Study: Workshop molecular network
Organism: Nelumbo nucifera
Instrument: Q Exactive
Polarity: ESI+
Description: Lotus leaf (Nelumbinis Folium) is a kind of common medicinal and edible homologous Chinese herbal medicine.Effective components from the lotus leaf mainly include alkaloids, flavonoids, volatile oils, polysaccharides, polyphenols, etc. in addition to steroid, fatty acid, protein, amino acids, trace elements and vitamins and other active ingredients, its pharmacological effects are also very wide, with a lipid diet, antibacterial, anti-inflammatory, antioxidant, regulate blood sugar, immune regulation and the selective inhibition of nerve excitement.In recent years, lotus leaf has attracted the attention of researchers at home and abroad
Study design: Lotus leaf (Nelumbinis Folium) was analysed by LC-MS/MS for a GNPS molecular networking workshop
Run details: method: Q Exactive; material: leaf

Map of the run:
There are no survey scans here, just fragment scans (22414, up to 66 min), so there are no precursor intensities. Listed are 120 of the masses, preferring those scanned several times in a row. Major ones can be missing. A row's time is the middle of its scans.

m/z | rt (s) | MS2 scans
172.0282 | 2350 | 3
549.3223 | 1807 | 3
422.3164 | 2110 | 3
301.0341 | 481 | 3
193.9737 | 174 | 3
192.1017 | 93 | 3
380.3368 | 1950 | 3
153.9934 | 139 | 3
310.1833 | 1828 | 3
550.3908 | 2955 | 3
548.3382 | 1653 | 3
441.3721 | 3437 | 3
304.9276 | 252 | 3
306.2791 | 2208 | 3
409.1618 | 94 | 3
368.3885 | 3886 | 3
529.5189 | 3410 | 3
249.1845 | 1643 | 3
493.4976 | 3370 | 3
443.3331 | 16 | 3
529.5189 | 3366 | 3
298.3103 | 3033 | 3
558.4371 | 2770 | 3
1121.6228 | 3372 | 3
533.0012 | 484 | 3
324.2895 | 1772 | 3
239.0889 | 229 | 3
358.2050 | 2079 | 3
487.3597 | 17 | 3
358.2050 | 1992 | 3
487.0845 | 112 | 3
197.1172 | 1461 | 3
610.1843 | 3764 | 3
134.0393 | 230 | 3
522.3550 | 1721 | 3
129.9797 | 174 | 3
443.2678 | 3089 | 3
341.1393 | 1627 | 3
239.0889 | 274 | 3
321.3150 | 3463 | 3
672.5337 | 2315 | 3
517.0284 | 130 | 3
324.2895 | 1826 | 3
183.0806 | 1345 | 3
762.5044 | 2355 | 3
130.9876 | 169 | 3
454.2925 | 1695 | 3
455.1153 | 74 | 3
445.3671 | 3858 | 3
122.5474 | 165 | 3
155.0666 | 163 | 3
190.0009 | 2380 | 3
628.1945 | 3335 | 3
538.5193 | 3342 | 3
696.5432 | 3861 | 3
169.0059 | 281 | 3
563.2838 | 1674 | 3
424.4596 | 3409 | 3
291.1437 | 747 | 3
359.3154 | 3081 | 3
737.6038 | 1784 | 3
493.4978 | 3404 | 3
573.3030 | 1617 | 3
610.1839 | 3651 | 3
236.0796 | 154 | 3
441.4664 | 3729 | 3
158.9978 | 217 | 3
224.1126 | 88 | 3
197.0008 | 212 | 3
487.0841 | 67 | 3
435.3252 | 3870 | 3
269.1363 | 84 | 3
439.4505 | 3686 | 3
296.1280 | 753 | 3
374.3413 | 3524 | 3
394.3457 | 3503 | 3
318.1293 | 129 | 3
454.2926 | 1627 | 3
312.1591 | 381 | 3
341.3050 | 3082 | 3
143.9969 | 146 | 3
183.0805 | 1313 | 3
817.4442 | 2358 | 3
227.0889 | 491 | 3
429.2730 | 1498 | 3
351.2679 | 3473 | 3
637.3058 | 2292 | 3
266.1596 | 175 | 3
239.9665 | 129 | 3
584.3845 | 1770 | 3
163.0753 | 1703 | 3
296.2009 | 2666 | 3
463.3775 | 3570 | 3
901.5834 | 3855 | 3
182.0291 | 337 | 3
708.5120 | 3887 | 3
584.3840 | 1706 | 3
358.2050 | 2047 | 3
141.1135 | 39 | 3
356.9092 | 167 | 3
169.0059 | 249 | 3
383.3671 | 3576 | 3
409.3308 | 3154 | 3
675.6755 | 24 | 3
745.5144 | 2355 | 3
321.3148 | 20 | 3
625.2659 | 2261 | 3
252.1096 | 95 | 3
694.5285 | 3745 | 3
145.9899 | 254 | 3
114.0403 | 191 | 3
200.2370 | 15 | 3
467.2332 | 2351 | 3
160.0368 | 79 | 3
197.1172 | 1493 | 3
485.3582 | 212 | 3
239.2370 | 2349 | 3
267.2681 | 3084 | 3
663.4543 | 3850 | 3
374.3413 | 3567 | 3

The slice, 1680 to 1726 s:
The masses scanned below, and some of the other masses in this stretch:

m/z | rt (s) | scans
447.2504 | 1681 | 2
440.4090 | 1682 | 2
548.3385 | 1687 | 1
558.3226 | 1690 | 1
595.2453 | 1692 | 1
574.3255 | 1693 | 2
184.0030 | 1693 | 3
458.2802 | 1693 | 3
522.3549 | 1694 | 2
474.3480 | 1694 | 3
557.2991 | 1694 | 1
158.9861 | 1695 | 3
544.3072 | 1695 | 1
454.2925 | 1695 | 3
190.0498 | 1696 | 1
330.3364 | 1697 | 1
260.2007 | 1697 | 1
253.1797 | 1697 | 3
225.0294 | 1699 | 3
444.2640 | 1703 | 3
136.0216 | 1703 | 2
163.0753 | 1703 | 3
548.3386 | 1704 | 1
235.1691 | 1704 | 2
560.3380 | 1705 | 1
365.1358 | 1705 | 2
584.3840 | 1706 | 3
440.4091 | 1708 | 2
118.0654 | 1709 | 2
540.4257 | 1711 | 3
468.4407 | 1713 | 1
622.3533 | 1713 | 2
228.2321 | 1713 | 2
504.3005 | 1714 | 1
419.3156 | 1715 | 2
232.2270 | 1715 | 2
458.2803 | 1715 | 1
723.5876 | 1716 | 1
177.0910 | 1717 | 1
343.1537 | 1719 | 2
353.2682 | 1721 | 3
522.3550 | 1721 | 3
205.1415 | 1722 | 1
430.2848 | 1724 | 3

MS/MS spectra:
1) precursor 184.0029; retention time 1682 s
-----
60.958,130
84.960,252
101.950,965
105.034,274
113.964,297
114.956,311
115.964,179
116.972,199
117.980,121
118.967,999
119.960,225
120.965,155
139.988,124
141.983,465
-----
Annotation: Likely inorganic or metal-containing ion.

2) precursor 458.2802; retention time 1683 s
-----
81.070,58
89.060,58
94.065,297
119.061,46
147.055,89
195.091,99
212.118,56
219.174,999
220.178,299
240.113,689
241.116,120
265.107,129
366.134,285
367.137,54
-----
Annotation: Fragments with one fitting formula: 94.065 C6H8N+, 89.060 C4H9O2+, 81.070 C6H9+. Formula: undetermined. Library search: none.

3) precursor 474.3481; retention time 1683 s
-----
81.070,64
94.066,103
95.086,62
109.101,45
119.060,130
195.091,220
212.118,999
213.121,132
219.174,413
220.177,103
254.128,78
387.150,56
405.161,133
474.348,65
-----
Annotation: Fragments with one fitting formula: 119.060 C7H7N2+, 95.086 C7H11+, 94.066 C6H8N+, 81.070 C6H9+. Formula: undetermined. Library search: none.

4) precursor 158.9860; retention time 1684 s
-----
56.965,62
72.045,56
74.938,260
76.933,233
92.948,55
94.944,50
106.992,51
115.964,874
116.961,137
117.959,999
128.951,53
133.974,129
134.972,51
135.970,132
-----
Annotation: Likely inorganic or metal-containing ion.

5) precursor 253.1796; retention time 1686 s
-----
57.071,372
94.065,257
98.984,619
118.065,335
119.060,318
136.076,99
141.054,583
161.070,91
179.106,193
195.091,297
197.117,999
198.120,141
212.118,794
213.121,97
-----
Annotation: Ion C15H25O3+, likely [M+H]+ of C15H24O3; structure open. Some main peaks are unassigned, so the spectrum may be mixed.

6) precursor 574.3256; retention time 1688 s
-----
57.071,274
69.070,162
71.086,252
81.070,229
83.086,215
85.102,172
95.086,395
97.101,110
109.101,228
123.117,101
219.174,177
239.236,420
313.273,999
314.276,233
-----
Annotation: Composition C25H52NO11S+; not identified further. Likely class: Glycerolipids.
Annotated peaks: 123.117 C9H15+; 109.101 C8H13+; 97.101 C7H13+; 95.086 C7H11+; 85.102 C6H13+; 83.086 C6H11+; 81.070 C6H9+; 71.086 C5H11+; 69.070 C5H9+; 57.071 C4H9+

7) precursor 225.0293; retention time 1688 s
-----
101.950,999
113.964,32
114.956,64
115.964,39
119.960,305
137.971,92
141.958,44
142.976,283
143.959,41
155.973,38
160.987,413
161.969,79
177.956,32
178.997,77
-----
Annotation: Likely inorganic or metal-containing ion.

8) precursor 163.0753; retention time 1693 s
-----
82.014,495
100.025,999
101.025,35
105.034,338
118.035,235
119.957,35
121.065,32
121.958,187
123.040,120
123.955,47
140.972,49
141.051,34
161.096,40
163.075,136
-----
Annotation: Composition C10H11O2+; not identified further. Some main peaks are unassigned, so the spectrum may be mixed.

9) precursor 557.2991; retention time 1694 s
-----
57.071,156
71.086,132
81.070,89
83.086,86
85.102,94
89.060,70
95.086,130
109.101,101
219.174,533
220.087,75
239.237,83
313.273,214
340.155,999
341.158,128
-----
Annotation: Composition C25H49O11S+; not identified further. Another ion of the same compound would help confirm this.
Annotated peaks: 313.273 C19H37O3+; 239.237 C16H31O+; 219.174 C15H23O+; 109.101 C8H13+; 95.086 C7H11+; 89.060 C4H9O2+; 85.102 C6H13+; 83.086 C6H11+; 81.070 C6H9+; 71.086 C5H11+; 57.071 C4H9+

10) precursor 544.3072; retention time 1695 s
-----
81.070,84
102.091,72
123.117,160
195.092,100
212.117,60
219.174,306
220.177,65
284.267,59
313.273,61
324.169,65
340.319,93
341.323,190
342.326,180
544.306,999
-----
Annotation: Fragments with one fitting formula: 123.117 C9H15+, 102.091 C5H12NO+, 81.070 C6H9+. Formula: undetermined. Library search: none.

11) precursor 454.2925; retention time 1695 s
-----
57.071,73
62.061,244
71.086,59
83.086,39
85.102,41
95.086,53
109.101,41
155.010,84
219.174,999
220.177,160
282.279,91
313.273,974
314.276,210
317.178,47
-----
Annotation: Lipid: LPE 16:0 (C21H44NO7P, [M+H]+).
Annotated peaks: 282.279 C18H36NO+; 219.174 C15H23O+; 155.010 C3H8O5P+; 109.101 C8H13+; 95.086 C7H11+; 85.102 C6H13+; 71.086 C5H11+; 62.061 C2H8NO+; 57.071 C4H9+

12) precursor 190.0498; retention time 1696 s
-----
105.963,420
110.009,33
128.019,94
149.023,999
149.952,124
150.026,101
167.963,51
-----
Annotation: Tentative composition C10H8NO3+.
Annotated peaks: 149.023 C8H5O3+ (C2H3N lost)

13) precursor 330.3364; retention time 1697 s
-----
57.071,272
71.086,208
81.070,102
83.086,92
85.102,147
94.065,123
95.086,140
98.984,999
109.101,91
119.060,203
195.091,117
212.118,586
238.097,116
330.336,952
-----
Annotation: Tentative composition C20H44NO2+. The call may need more than this one scan. Some main peaks are unassigned, so the spectrum may be mixed.

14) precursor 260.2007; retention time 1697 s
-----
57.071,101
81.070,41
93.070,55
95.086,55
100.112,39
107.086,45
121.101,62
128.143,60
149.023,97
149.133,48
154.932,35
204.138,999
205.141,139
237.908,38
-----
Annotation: Ion C17H26NO+, likely [M+H]+ of C17H25NO; structure open.
Annotated peaks: 204.138 C13H18NO+ (C4H8 lost); 149.133 C11H17+; 128.143 C8H18N+; 121.101 C9H13+; 107.086 C8H11+; 95.086 C7H11+; 93.070 C7H9+; 81.070 C6H9+; 57.071 C4H9+

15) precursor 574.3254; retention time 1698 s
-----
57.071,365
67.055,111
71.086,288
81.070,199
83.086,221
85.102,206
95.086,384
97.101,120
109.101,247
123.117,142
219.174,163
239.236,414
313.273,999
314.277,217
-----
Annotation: Composition C25H52NO11S+; not identified further. Likely class: Glycerolipids.
Annotated peaks: 219.174 C15H23O+; 123.117 C9H15+; 109.101 C8H13+; 97.101 C7H13+; 95.086 C7H11+; 85.102 C6H13+; 83.086 C6H11+; 81.070 C6H9+; 71.086 C5H11+; 67.055 C5H7+; 57.071 C4H9+

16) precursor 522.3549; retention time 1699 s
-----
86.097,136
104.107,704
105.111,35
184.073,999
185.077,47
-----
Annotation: Lipid: LPC 18:1 (C26H52NO7P, [M+H]+).
Annotated peaks: 184.073 C5H15NO4P+; 104.107 C5H14NO+; 86.097 C5H12N+

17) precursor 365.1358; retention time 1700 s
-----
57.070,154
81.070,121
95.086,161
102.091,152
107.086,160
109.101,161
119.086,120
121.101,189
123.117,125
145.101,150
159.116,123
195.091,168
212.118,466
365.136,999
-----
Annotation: Tentative composition C20H22NaO5+.
Annotated peaks: 365.136 C20H22NaO5+ precursor; 212.118 C13H17NaO+•; 159.116 C12H15+; 145.101 C11H13+; 123.117 C9H15+; 121.101 C9H13+; 119.086 C9H11+; 109.101 C8H13+; 107.086 C8H11+; 95.086 C7H11+; 81.070 C6H9+; 57.070 C4H9+

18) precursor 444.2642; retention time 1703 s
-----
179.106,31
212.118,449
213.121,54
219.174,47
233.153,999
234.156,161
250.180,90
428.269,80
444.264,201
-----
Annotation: Candidate ion formulas, none certain: C28H34N3O2+ 0.79. Top candidate: [M+H]+ of C28H33N3O2. If C28H34N3O2+: fragments: 250.180 C15H24NO2+, 233.153 C15H21O2+, 219.174 C15H23O+, 212.118 C13H14N3+. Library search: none.

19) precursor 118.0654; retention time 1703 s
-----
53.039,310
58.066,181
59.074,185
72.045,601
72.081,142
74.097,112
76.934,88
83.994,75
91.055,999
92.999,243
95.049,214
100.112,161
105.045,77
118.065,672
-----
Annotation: Composition C8H8N+; not identified further.

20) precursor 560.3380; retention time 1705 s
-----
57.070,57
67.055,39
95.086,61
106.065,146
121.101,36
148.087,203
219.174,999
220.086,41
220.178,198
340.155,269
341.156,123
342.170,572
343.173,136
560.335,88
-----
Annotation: Fragments with one fitting formula: 148.087 C8H10N3+, 106.065 C7H8N+, 95.086 C7H11+. Formula: undetermined. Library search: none.

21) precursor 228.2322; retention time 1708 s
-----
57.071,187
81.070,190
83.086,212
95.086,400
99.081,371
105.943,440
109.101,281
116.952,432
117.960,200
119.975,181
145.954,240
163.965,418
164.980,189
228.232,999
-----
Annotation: Tentative composition C14H30NO+. The call may need more than this one scan.

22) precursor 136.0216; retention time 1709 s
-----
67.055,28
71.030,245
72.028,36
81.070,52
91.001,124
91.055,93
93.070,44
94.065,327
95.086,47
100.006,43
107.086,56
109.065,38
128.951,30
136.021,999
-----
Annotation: Tentative composition C7H6NS+. The call may need more than this one scan.

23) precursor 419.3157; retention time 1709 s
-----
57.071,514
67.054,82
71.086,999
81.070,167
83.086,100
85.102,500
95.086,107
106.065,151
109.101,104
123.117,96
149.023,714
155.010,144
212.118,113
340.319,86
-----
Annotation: [M+H]+ of C26H42O4; a weak lead is Diisononyl phthalate, CC(C)CCCCCCOC(=O)c1ccccc1C(=O)OCCCCCCC(C)C or something close to it. Likely class: Benzene and substituted derivatives.
Annotated peaks: 149.023 C8H5O3+; 123.117 C9H15+; 109.101 C8H13+; 95.086 C7H11+; 85.102 C6H13+; 83.086 C6H11+; 81.070 C6H9+; 71.086 C5H11+; 67.054 C5H7+; 57.071 C4H9+

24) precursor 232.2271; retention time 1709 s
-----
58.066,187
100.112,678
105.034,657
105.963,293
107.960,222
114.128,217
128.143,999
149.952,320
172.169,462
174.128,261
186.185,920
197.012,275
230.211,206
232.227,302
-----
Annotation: Tentative composition C13H30NO2+.
Annotated peaks: 232.227 C13H30NO2+ precursor; 186.185 C11H24NO+ (C2H6O lost); 172.169 C10H22NO+ (C3H8O lost); 128.143 C8H18N+; 114.128 C7H16N+; 100.112 C6H14N+; 58.066 C3H8N+

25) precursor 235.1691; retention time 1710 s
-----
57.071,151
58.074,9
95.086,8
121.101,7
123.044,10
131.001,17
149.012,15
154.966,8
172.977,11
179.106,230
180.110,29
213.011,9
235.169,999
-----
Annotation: [M+H]+ of C15H22O2; a weak lead is 3,5-Ditert-butyl-4-hydroxybenzaldehyde, CC(C)(C)c1cc(C=O)cc(C(C)(C)C)c1O or something close to it.
Annotated peaks: 235.169 C15H23O2+ precursor; 179.106 C11H15O2+ (C4H8 lost); 123.044 C7H7O2+; 57.071 C4H9+
Possible structures for C15H22O2 [M+H]+ (probability): 43% 3,5-Ditert-butyl-4-hydroxybenzaldehyde, CC(C)(C)c1cc(C=O)cc(C(C)(C)C)c1O; 6% 3,5-Di-tert-butylsalicylaldehyde, CC(C)(C)c1cc(C=O)c(O)c(C(C)(C)C)c1; 51% something else

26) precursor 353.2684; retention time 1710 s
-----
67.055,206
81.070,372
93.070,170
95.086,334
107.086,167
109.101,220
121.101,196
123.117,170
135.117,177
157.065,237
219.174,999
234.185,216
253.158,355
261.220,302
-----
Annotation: Tentatively the lipid MG 18:3 (C21H36O4, [M+H]+).
Annotated peaks: 219.174 C15H23O+; 157.065 C11H9O+; 135.117 C10H15+; 123.117 C9H15+; 121.101 C9H13+; 109.101 C8H13+; 107.086 C8H11+; 95.086 C7H11+; 93.070 C7H9+; 81.070 C6H9+; 67.055 C5H7+

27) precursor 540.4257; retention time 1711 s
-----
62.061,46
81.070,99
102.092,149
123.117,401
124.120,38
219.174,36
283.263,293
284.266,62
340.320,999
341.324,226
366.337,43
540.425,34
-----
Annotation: Ion C31H58NO6+, likely [M+H]+ of C31H57NO6; structure open.

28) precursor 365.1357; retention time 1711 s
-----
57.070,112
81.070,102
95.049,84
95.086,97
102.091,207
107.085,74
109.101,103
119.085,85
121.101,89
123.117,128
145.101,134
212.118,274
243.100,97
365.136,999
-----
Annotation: Ion C20H22NaO5+, likely [M+Na]+ of C20H22O5; structure open.
Annotated peaks: 365.136 C20H22NaO5+ precursor; 243.100 C13H16NaO3+; 212.118 C13H17NaO+•; 145.101 C11H13+; 123.117 C9H15+; 121.101 C9H13+; 119.085 C9H11+; 109.101 C8H13+; 107.085 C8H11+; 95.086 C7H11+; 95.049 C6H7O+; 81.070 C6H9+; 57.070 C4H9+

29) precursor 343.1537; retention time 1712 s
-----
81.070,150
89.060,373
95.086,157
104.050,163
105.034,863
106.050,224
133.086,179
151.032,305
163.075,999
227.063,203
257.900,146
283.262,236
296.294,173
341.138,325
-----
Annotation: [M+H]+ of C20H22O5; a weak lead is Di(propylene glycol) dibenzoate, CC(COCC(C)OC(=O)c1ccccc1)OC(=O)c1ccccc1 or something close to it.
Annotated peaks: 163.075 C10H11O2+; 105.034 C7H5O+; 95.086 C7H11+; 81.070 C6H9+
Possible structures for C20H22O5 [M+H]+ (probability): 31% Di(propylene glycol) dibenzoate, CC(COCC(C)OC(=O)c1ccccc1)OC(=O)c1ccccc1; 20% 2-(2-benzoyloxypropoxy)propyl benzoate, CC(COC(=O)c1ccccc1)OCC(C)OC(=O)c1ccccc1; 10% 3-(3-benzoyloxypropoxy)propyl benzoate, O=C(OCCCOCCCOC(=O)c1ccccc1)c1ccccc1; 39% something else

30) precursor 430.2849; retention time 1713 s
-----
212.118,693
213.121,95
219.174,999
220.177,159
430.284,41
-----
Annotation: Tentative composition C28H36N3O+.
Annotated peaks: 430.284 C28H36N3O+ precursor; 219.174 C15H23O+; 212.118 C13H14N3+
Possible structures for C28H35N3O [M+H]+ (probability): 13% CC(C)(C)c1cc(CNC(=Nc2ccccc2)Nc2ccccc2)cc(C(C)(C)C)c1O (in silico); 87% something else

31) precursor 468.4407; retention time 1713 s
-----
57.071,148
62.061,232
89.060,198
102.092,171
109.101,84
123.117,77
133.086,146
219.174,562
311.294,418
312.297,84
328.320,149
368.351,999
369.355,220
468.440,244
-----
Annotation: Composition C29H58NO3+; not identified further.

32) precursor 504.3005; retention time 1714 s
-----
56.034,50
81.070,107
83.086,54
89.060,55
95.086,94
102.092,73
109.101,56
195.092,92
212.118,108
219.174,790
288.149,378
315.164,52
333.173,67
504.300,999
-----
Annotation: Fragments with one fitting formula: 109.101 C8H13+, 102.092 C5H12NO+, 95.086 C7H11+, 89.060 C4H9O2+, 83.086 C6H11+, 81.070 C6H9+. Formula: undetermined. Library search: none.

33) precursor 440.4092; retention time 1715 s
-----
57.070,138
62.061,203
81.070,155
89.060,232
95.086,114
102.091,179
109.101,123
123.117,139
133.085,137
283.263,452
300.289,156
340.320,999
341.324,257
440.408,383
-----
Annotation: Ion C27H54NO3+, likely [M+H]+ of C27H53NO3; structure open.
Annotated peaks: 440.408 C27H54NO3+ precursor; 300.289 C18H38NO2+; 283.263 C18H35O2+; 123.117 C9H15+; 109.101 C8H13+; 102.091 C5H12NO+; 95.086 C7H11+; 81.070 C6H9+; 62.061 C2H8NO+; 57.070 C4H9+
Possible structures for C27H53NO3 [M+H]+ (probability): 20% CCCCCCCCCCCCCCCC(=O)OCCN1C(C)(C)CC(O)CC1(C)C (in silico); 80% something else

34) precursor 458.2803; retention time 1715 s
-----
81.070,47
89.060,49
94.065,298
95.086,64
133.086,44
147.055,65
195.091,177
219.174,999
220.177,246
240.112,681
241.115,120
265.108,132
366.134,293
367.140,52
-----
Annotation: Fragments with one fitting formula: 95.086 C7H11+, 94.065 C6H8N+. Formula: undetermined. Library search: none.

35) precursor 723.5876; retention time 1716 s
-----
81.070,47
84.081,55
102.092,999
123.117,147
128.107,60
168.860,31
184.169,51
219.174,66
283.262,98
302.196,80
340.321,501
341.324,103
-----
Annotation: Tentative composition C42H79N2O7+.
Annotated peaks: 340.321 C21H42NO2+; 219.174 C15H23O+; 128.107 C7H14NO+; 123.117 C9H15+; 102.092 C5H12NO+; 84.081 C5H10N+; 81.070 C6H9+

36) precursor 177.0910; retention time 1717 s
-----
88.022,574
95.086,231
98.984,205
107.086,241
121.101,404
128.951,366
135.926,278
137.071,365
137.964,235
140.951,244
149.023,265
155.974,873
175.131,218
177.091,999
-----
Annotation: Tentative composition C11H13O2+. Some main peaks are unassigned, so the spectrum may be mixed.

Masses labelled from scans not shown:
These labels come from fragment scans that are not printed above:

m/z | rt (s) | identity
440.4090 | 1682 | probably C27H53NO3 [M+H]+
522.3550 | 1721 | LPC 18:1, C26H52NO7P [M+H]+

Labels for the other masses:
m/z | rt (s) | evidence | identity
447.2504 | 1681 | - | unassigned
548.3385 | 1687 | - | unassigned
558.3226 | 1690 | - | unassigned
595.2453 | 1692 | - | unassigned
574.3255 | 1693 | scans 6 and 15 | C25H52NO11S+
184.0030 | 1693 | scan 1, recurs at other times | probably an inorganic or metal-containing ion (perhaps background, or a peak's tail)
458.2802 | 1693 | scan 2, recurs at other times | unassigned (perhaps background, or a peak's tail)
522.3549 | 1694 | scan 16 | LPC 18:1, C26H52NO7P [M+H]+
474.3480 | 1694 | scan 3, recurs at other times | unassigned (perhaps background, or a peak's tail)
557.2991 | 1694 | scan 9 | probably C25H49O11S+
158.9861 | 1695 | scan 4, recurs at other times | probably an inorganic or metal-containing ion (perhaps background, or a peak's tail)
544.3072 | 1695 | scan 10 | unassigned
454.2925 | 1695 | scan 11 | LPE 16:0, C21H44NO7P [M+H]+
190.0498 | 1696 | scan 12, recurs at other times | tentatively C10H8NO3+ (perhaps background, or a peak's tail)
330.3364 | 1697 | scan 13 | tentatively C20H44NO2+ (the spectrum may be mixed)
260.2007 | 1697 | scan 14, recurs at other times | probably C17H25NO [M+H]+ (perhaps background, or a peak's tail)
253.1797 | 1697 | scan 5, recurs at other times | probably C15H24O3 [M+H]+ (the spectrum may be mixed) (perhaps background, or a peak's tail)
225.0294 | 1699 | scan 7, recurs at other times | probably an inorganic or metal-containing ion (perhaps background, or a peak's tail)
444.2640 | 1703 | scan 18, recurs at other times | unassigned (perhaps background, or a peak's tail)
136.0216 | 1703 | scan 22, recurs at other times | tentatively C7H6NS+ (perhaps background, or a peak's tail)
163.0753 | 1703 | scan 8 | probably C10H11O2+ (the spectrum may be mixed)
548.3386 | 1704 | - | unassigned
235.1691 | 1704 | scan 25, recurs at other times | tentatively 3,5-Ditert-butyl-4-hydroxybenzaldehyde or an isomer, C15H22O2 [M+H]+, usually a lab contaminant (perhaps background, or a peak's tail)
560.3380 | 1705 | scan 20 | unassigned
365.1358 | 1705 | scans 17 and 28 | probably C20H22O5 [M+Na]+
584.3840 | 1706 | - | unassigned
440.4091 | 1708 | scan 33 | probably C27H53NO3 [M+H]+
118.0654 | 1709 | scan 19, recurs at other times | probably C8H8N+ (perhaps background, or a peak's tail)
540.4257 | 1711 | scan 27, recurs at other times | probably C31H57NO6 [M+H]+ (perhaps background, or a peak's tail)
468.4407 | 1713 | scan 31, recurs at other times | probably C29H58NO3+ (perhaps background, or a peak's tail)
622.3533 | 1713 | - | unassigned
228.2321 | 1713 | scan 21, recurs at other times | tentatively C14H30NO+ (perhaps background, or a peak's tail)
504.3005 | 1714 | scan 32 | unassigned
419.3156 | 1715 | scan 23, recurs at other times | tentatively Diisononyl phthalate or an isomer, C26H42O4 [M+H]+, usually a lab contaminant (perhaps background, or a peak's tail)
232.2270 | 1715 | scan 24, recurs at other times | tentatively C13H30NO2+ (perhaps background, or a peak's tail)
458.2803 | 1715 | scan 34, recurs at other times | unassigned (perhaps background, or a peak's tail)
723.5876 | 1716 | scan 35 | tentatively C42H79N2O7+
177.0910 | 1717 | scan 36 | tentatively C11H13O2+ (the spectrum may be mixed)
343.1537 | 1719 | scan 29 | tentatively Di(propylene glycol) dibenzoate or an isomer, C20H22O5 [M+H]+, usually a lab contaminant
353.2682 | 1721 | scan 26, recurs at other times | tentatively MG 18:3, C21H36O4 [M+H]+ (perhaps background, or a peak's tail)
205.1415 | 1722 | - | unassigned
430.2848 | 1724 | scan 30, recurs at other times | tentatively C28H36N3O+ (perhaps background, or a peak's tail)